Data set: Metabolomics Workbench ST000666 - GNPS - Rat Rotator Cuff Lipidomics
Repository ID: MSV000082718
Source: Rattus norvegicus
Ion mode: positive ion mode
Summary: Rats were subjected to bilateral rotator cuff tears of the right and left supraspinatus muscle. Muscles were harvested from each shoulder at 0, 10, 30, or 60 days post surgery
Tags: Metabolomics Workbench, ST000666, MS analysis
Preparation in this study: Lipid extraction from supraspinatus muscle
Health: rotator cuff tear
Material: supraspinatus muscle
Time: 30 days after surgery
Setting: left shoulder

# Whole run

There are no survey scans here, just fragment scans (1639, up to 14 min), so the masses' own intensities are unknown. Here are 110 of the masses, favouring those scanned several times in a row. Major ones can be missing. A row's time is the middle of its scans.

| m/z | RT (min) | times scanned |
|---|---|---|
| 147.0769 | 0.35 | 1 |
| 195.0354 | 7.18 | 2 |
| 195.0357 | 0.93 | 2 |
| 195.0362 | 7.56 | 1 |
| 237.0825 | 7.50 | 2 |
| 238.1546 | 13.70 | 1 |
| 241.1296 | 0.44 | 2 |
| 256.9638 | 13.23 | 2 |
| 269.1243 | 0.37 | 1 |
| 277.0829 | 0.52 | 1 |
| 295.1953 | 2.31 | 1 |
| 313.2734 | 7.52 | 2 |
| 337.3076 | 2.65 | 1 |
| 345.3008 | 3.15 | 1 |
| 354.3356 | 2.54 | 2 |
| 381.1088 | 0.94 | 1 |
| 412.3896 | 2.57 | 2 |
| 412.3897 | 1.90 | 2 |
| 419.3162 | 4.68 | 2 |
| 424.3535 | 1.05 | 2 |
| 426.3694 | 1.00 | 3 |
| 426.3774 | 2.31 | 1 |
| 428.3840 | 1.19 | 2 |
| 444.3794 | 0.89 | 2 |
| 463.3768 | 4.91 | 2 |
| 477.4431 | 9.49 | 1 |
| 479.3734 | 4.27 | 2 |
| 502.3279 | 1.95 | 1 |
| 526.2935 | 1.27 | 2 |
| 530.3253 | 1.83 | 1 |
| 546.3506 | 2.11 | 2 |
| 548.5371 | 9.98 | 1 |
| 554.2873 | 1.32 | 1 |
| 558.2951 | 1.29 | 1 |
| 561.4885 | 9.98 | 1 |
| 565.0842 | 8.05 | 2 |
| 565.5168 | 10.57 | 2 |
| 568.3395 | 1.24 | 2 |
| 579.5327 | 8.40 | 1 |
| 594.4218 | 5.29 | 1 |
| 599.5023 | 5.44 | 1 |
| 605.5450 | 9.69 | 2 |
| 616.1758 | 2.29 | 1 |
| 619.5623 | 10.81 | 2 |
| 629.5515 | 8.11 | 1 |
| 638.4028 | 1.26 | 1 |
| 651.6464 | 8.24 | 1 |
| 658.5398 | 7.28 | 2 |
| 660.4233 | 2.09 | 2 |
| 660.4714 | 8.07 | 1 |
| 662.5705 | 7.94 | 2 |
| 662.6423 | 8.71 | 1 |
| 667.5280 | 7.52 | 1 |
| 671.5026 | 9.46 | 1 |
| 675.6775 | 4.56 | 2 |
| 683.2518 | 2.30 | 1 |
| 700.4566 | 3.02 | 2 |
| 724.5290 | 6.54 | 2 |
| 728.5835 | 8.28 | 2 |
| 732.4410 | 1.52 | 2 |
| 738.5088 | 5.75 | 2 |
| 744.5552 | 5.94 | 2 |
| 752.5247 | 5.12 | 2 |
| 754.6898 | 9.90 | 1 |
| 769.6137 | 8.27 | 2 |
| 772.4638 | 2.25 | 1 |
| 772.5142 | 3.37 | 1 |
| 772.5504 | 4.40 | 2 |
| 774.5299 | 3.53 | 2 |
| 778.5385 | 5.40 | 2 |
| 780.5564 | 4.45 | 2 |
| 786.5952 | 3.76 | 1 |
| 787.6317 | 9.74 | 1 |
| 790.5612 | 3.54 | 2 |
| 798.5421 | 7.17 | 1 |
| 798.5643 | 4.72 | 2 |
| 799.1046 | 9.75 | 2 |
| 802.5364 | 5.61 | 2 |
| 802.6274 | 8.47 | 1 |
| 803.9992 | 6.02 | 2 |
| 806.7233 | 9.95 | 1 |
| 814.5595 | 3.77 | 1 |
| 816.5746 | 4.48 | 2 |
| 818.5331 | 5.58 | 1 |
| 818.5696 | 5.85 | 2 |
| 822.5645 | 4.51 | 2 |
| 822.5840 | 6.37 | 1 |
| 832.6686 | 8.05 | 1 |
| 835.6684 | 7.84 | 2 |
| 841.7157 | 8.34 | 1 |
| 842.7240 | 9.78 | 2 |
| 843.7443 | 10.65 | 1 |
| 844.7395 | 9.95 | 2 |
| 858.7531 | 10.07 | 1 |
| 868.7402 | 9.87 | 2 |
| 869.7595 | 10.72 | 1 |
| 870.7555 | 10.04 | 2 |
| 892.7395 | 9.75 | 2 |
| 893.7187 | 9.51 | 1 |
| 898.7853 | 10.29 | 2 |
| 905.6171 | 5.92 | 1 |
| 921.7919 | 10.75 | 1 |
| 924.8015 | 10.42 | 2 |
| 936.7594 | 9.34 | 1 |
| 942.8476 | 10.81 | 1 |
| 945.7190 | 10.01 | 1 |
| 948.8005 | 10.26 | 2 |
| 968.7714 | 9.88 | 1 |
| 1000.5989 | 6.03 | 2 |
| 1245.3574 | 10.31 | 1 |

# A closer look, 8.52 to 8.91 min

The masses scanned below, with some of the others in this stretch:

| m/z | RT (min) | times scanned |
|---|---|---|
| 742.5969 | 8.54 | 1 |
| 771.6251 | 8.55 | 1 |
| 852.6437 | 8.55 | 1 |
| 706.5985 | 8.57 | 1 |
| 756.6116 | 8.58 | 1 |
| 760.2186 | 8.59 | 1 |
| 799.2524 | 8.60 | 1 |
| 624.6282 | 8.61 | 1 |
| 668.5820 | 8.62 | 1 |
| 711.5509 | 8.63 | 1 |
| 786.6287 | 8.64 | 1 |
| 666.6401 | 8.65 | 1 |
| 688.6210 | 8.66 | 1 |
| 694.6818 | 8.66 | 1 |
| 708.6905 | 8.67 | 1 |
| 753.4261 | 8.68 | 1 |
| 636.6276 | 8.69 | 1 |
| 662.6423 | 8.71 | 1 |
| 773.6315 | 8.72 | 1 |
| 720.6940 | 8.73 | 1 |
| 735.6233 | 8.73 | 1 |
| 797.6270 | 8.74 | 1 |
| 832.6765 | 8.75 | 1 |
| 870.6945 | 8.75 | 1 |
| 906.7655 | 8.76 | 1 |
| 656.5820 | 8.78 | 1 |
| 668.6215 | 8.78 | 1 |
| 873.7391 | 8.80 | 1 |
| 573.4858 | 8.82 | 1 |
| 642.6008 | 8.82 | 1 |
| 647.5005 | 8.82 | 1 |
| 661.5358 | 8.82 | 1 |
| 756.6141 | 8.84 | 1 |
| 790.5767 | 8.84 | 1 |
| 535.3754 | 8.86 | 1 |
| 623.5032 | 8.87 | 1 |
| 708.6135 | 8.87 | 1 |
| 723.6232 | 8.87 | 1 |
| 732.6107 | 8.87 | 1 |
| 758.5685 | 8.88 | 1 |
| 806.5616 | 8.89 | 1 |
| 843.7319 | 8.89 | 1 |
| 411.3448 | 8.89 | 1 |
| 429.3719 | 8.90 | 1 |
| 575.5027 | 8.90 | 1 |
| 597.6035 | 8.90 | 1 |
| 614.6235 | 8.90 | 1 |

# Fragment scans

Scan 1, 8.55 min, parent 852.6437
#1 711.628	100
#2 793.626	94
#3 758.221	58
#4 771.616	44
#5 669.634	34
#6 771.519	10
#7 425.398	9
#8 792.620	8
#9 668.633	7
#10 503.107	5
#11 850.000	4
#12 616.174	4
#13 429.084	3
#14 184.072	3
phosphatidylethanolamine; PE 44:4; C49H90NO8P; [M+H]+.
Assigned peaks: 425.398 C27H53O3+; 668.633 C45H82NO2+; 711.628 C47H83O4+

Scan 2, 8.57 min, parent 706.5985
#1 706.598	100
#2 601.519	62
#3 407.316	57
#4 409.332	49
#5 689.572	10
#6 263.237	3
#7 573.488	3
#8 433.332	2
Ion formula C43H80NO6+; adduct and structure open. (p = 1.00).
Assigned peaks: 263.237 C18H31O+; 407.316 C25H43O4+; 409.332 C25H45O4+; 573.488 C37H65O4+; 601.519 C39H69O4+; 689.572 C43H77O6+ loss of NH3; 706.598 C43H80NO6+ precursor

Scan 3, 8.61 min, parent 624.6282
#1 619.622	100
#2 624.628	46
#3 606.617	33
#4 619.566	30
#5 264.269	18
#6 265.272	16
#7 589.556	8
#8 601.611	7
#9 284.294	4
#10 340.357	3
Best ion formula, uncertain: C40H82NO3+. Some main peaks are unassigned, so the spectrum may be mixed.

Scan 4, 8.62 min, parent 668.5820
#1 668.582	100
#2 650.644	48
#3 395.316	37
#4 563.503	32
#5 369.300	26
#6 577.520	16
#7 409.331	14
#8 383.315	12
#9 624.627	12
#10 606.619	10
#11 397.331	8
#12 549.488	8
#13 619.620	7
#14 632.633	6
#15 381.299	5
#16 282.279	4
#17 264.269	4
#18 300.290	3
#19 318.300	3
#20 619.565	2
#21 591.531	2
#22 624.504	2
Ion formula C40H78NO6+; adduct and structure open. (p = 0.94).
Assigned peaks: 264.269 C18H34N+; 282.279 C18H36NO+; 300.290 C18H38NO2+; 318.300 C18H40NO3+; 369.300 C22H41O4+; 381.299 C23H41O4+; 383.315 C23H43O4+; 395.316 C24H43O4+; 397.331 C24H45O4+; 409.331 C25H45O4+; 549.488 C35H65O4+; 563.503 C36H67O4+; 577.520 C37H69O4+ loss of C3H9NO2; 591.531 C38H71O4+ loss of C2H7NO2; 668.582 C40H78NO6+ precursor

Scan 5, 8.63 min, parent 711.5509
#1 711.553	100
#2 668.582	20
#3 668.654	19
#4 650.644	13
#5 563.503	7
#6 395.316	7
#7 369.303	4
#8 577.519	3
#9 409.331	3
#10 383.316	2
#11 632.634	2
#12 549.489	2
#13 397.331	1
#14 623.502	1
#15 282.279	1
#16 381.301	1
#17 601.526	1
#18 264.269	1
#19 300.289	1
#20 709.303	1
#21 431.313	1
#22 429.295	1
Best ion formula, uncertain: C43H76NaO6+. This scan alone may not settle the call.

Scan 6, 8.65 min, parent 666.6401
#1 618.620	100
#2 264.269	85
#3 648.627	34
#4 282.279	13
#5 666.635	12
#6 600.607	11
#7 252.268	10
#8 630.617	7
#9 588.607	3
[M+H]+ of C42H83NO4. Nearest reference: Cer 42:1;O3; the fit is partial.
Assigned peaks: 252.268 C17H34N+; 264.269 C18H34N+; 282.279 C18H36NO+; 618.620 C41H80NO2+ loss of CH4O2; 630.617 C42H80NO2+ loss of 2 H2O; 648.627 C42H82NO3+ loss of H2O; 666.635 C42H84NO4+ precursor

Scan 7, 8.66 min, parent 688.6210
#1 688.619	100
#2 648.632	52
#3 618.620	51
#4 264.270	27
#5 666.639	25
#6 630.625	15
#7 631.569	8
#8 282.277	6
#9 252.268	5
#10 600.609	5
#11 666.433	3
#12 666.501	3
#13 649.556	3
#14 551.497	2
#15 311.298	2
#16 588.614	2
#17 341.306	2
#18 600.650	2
Comes out with scan 6, and together they fit one molecule, C42H83NO4, as [M+H]+ there and [M+Na]+ here. The ion is then C42H83NNaO4+.
Assigned peaks: 252.268 C17H34N+; 264.270 C18H34N+; 618.620 C41H80NO2+ loss of CH3NaO2; 648.632 C42H82NO3+ loss of HNaO; 688.619 C42H83NNaO4+ precursor

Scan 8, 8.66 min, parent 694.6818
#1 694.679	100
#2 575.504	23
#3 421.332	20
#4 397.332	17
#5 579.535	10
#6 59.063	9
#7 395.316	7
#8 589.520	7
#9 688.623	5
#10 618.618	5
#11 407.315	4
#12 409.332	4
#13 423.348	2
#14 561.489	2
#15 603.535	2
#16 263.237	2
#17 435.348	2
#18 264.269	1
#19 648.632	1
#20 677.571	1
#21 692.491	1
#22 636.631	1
Reads as inorganic or metal-containing ion. This scan alone may not settle the call. (p = 0.78)

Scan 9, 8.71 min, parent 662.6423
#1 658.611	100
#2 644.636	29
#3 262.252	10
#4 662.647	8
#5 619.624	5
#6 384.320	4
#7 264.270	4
Ion formula C43H84NO3+; adduct and structure open. This scan alone may not settle the call. Some main peaks are unassigned, so the spectrum may be mixed.

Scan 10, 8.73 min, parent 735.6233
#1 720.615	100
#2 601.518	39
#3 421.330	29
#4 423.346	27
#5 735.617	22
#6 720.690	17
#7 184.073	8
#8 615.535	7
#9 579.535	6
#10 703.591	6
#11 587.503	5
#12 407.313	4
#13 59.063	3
Candidate ion formulas, none certain: C44H83N2O6+, score 0.11. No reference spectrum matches.

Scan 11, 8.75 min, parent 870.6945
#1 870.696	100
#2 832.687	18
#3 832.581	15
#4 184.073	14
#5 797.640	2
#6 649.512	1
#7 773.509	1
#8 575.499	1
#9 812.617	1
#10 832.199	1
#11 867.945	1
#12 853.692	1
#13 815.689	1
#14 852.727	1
Lipid: PC 42:2 (C50H96NO8P, [M+H]+).
Assigned peaks: 797.640 C47H90O7P+ loss of C3H7NO; 812.617 C46H87NO8P+ loss of C4H10; 870.696 C50H97NO8P+ precursor

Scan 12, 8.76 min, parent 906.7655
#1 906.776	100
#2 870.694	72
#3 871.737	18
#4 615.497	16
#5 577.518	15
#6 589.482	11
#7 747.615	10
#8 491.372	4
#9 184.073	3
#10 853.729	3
Best ion formula, uncertain: C55H102NO8+. What was isolated is the M+2 isotope of that ion.

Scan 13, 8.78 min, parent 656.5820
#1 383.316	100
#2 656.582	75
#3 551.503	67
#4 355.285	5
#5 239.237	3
Ion formula C39H78NO6+; adduct and structure open. (p = 0.99).
Assigned peaks: 355.285 C21H39O4+; 383.316 C23H43O4+; 551.503 C35H67O4+; 656.582 C39H78NO6+ precursor

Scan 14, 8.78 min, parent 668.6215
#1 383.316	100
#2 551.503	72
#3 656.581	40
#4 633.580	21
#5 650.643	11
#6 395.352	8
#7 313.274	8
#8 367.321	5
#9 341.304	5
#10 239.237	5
Best ion formula, uncertain: C41H82NO5+.
Assigned peaks: 239.237 C16H31O+; 313.274 C19H37O3+; 341.304 C21H41O3+; 367.321 C23H43O3+; 383.316 C23H43O4+; 395.352 C25H47O3+; 551.503 C35H67O4+; 633.580 C41H77O4+ loss of H2O + NH3

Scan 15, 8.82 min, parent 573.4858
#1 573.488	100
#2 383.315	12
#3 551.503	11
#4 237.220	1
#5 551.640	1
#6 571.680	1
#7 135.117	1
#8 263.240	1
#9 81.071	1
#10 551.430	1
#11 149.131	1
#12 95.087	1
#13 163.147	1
Tentatively Octenidine, CCCCCCCCN=c1ccn(CCCCCCCCCCn2ccc(=NCCCCCCCC)cc2)cc1 or a related isomer (C36H62N4, [M+Na]+). (p = 0.57).
Structure candidates for C36H62N4 [M+Na]+, most likely first: Octenidine, CCCCCCCCN=c1ccn(CCCCCCCCCCn2ccc(=NCCCCCCCC)cc2)cc1: 42%; CCCCC(CC)CN=c1ccn(CCCCCCCCCCn2ccc(=NCC(CC)CCCC)cc2)cc1: 3%; something else: 55%
Assigned peaks: 135.117 C10H15+; 573.488 C36H62N4Na+ precursor

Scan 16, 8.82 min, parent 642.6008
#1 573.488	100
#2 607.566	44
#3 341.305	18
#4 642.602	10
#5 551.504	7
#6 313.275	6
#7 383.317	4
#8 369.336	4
Ion formula C39H80NO5+; adduct and structure open. This scan alone may not settle the call. Some main peaks are unassigned, so the spectrum may be mixed.

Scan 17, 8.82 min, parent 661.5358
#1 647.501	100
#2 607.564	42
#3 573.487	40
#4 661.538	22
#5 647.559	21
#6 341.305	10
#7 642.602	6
Ion formula C39H74NaO6+; adduct and structure open. This ion alone may not settle the call. Some main peaks are unassigned, so the spectrum may be mixed.

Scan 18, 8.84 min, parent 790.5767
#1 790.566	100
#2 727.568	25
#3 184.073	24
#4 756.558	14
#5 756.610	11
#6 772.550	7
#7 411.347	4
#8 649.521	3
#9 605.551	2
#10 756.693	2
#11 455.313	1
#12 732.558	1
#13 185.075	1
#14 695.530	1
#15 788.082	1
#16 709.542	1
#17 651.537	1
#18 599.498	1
ether phosphatidylcholine; PC O-38:7; C46H80NO7P; [M+H]+.
Assigned peaks: 411.347 C25H47O4+; 605.551 C39H73O4+; 649.521 C43H69O4+; 790.566 C46H81NO7P+ precursor

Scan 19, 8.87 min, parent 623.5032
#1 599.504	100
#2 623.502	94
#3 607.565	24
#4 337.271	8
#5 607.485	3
Reads as inorganic or metal-containing ion. (p = 0.80)

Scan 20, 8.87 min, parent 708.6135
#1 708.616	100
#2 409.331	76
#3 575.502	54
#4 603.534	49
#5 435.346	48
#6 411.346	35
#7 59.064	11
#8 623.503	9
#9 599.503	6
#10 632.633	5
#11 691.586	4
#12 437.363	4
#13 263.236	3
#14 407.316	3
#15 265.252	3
[M+NH4]+ of TG 40:2, C43H78O6 (rule-based lipid annotation).
Assigned peaks: 263.236 C18H31O+; 407.316 C25H43O4+; 409.331 C25H45O4+; 411.346 C25H47O4+; 435.346 C27H47O4+; 437.363 C27H49O4+; 575.502 C37H67O4+; 603.534 C39H71O4+; 691.586 C43H79O6+ loss of NH3; 708.616 C43H82NO6+ precursor

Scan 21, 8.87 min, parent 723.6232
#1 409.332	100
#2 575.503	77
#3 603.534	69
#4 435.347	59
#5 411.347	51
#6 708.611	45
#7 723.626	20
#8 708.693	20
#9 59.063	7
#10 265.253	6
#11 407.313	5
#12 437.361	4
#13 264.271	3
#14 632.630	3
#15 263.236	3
Candidate ion formulas, none certain: C43H83N2O6+, score 0.15. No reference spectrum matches.

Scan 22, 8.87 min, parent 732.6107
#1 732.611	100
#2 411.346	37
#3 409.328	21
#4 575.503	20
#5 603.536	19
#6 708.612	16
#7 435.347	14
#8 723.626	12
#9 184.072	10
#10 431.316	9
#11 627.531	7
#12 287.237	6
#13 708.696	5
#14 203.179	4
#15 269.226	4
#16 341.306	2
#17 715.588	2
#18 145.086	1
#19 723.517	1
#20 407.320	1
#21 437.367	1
Best ion formula, uncertain: C45H82NO6+.
Assigned peaks: 203.179 C15H23+; 269.226 C20H29+; 287.237 C20H31O+; 341.306 C21H41O3+; 411.346 C25H47O4+; 431.316 C27H43O4+; 435.347 C27H47O4+; 575.503 C37H67O4+; 603.536 C39H71O4+; 627.531 C41H71O4+; 715.588 C45H79O6+ loss of NH3; 732.611 C45H82NO6+ precursor

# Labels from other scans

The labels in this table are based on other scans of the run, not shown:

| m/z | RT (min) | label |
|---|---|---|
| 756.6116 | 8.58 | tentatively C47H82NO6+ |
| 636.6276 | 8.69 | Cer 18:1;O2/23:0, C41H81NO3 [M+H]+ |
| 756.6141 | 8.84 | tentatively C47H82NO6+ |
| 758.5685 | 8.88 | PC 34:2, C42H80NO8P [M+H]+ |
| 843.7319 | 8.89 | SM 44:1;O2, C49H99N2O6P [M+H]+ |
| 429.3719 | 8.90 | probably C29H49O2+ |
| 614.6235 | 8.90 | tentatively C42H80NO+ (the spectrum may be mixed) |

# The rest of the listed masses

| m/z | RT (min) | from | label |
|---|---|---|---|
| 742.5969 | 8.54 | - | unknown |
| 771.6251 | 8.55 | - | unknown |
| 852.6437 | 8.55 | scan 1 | PE 44:4, C49H90NO8P [M+H]+ |
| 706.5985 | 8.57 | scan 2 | C43H80NO6+ |
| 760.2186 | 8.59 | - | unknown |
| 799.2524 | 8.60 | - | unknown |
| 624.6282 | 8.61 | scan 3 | tentatively C40H82NO3+ (the spectrum may be mixed) |
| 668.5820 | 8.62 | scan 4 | C40H78NO6+ |
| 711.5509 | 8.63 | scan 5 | tentatively C43H76NaO6+ |
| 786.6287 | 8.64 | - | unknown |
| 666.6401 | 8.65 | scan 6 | tentatively Cer 42:1;O3 or an isomer, C42H83NO4 [M+H]+ |
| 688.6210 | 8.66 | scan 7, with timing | probably [M+Na]+ of the molecule that gives 666.6401 (tentatively Cer 42:1;O3 or an isomer) |
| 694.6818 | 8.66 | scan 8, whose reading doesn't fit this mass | unknown |
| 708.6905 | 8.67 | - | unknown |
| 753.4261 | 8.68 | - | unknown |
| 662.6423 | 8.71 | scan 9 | probably C43H84NO3+ (the spectrum may be mixed) |
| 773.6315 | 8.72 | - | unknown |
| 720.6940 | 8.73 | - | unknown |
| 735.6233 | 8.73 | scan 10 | unknown |
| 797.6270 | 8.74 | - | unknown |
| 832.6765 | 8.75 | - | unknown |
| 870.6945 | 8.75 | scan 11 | PC 42:2, C50H96NO8P [M+H]+ |
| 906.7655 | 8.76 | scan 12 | perhaps an isotope peak of C55H102NO8+ |
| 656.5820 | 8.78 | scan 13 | C39H78NO6+ |
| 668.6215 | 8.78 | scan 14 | tentatively C41H82NO5+ |
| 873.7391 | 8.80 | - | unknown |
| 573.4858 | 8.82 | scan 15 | tentatively Octenidine or an isomer, C36H62N4 [M+Na]+, usually a lab contaminant |
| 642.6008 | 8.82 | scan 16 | probably C39H80NO5+ (the spectrum may be mixed) |
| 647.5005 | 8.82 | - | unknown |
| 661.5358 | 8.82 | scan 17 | probably C39H74NaO6+ (the spectrum may be mixed) |
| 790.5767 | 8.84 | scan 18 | PC O-38:7, C46H80NO7P [M+H]+ |
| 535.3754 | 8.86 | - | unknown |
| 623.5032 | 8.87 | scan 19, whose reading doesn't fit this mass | unknown |
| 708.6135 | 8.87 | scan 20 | TG 40:2, C43H78O6 [M+NH4]+ |
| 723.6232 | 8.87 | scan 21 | unknown |
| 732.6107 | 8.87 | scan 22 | tentatively C45H82NO6+ |
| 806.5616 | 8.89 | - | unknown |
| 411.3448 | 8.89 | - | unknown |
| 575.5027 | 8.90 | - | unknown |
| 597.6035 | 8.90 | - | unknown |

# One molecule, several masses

- At 8.65 min, 2 masses probably come from one molecule, tentatively Cer 42:1;O3 or an isomer (C42H83NO4): 666.6401 [M+H]+ and 688.6210 [M+Na]+.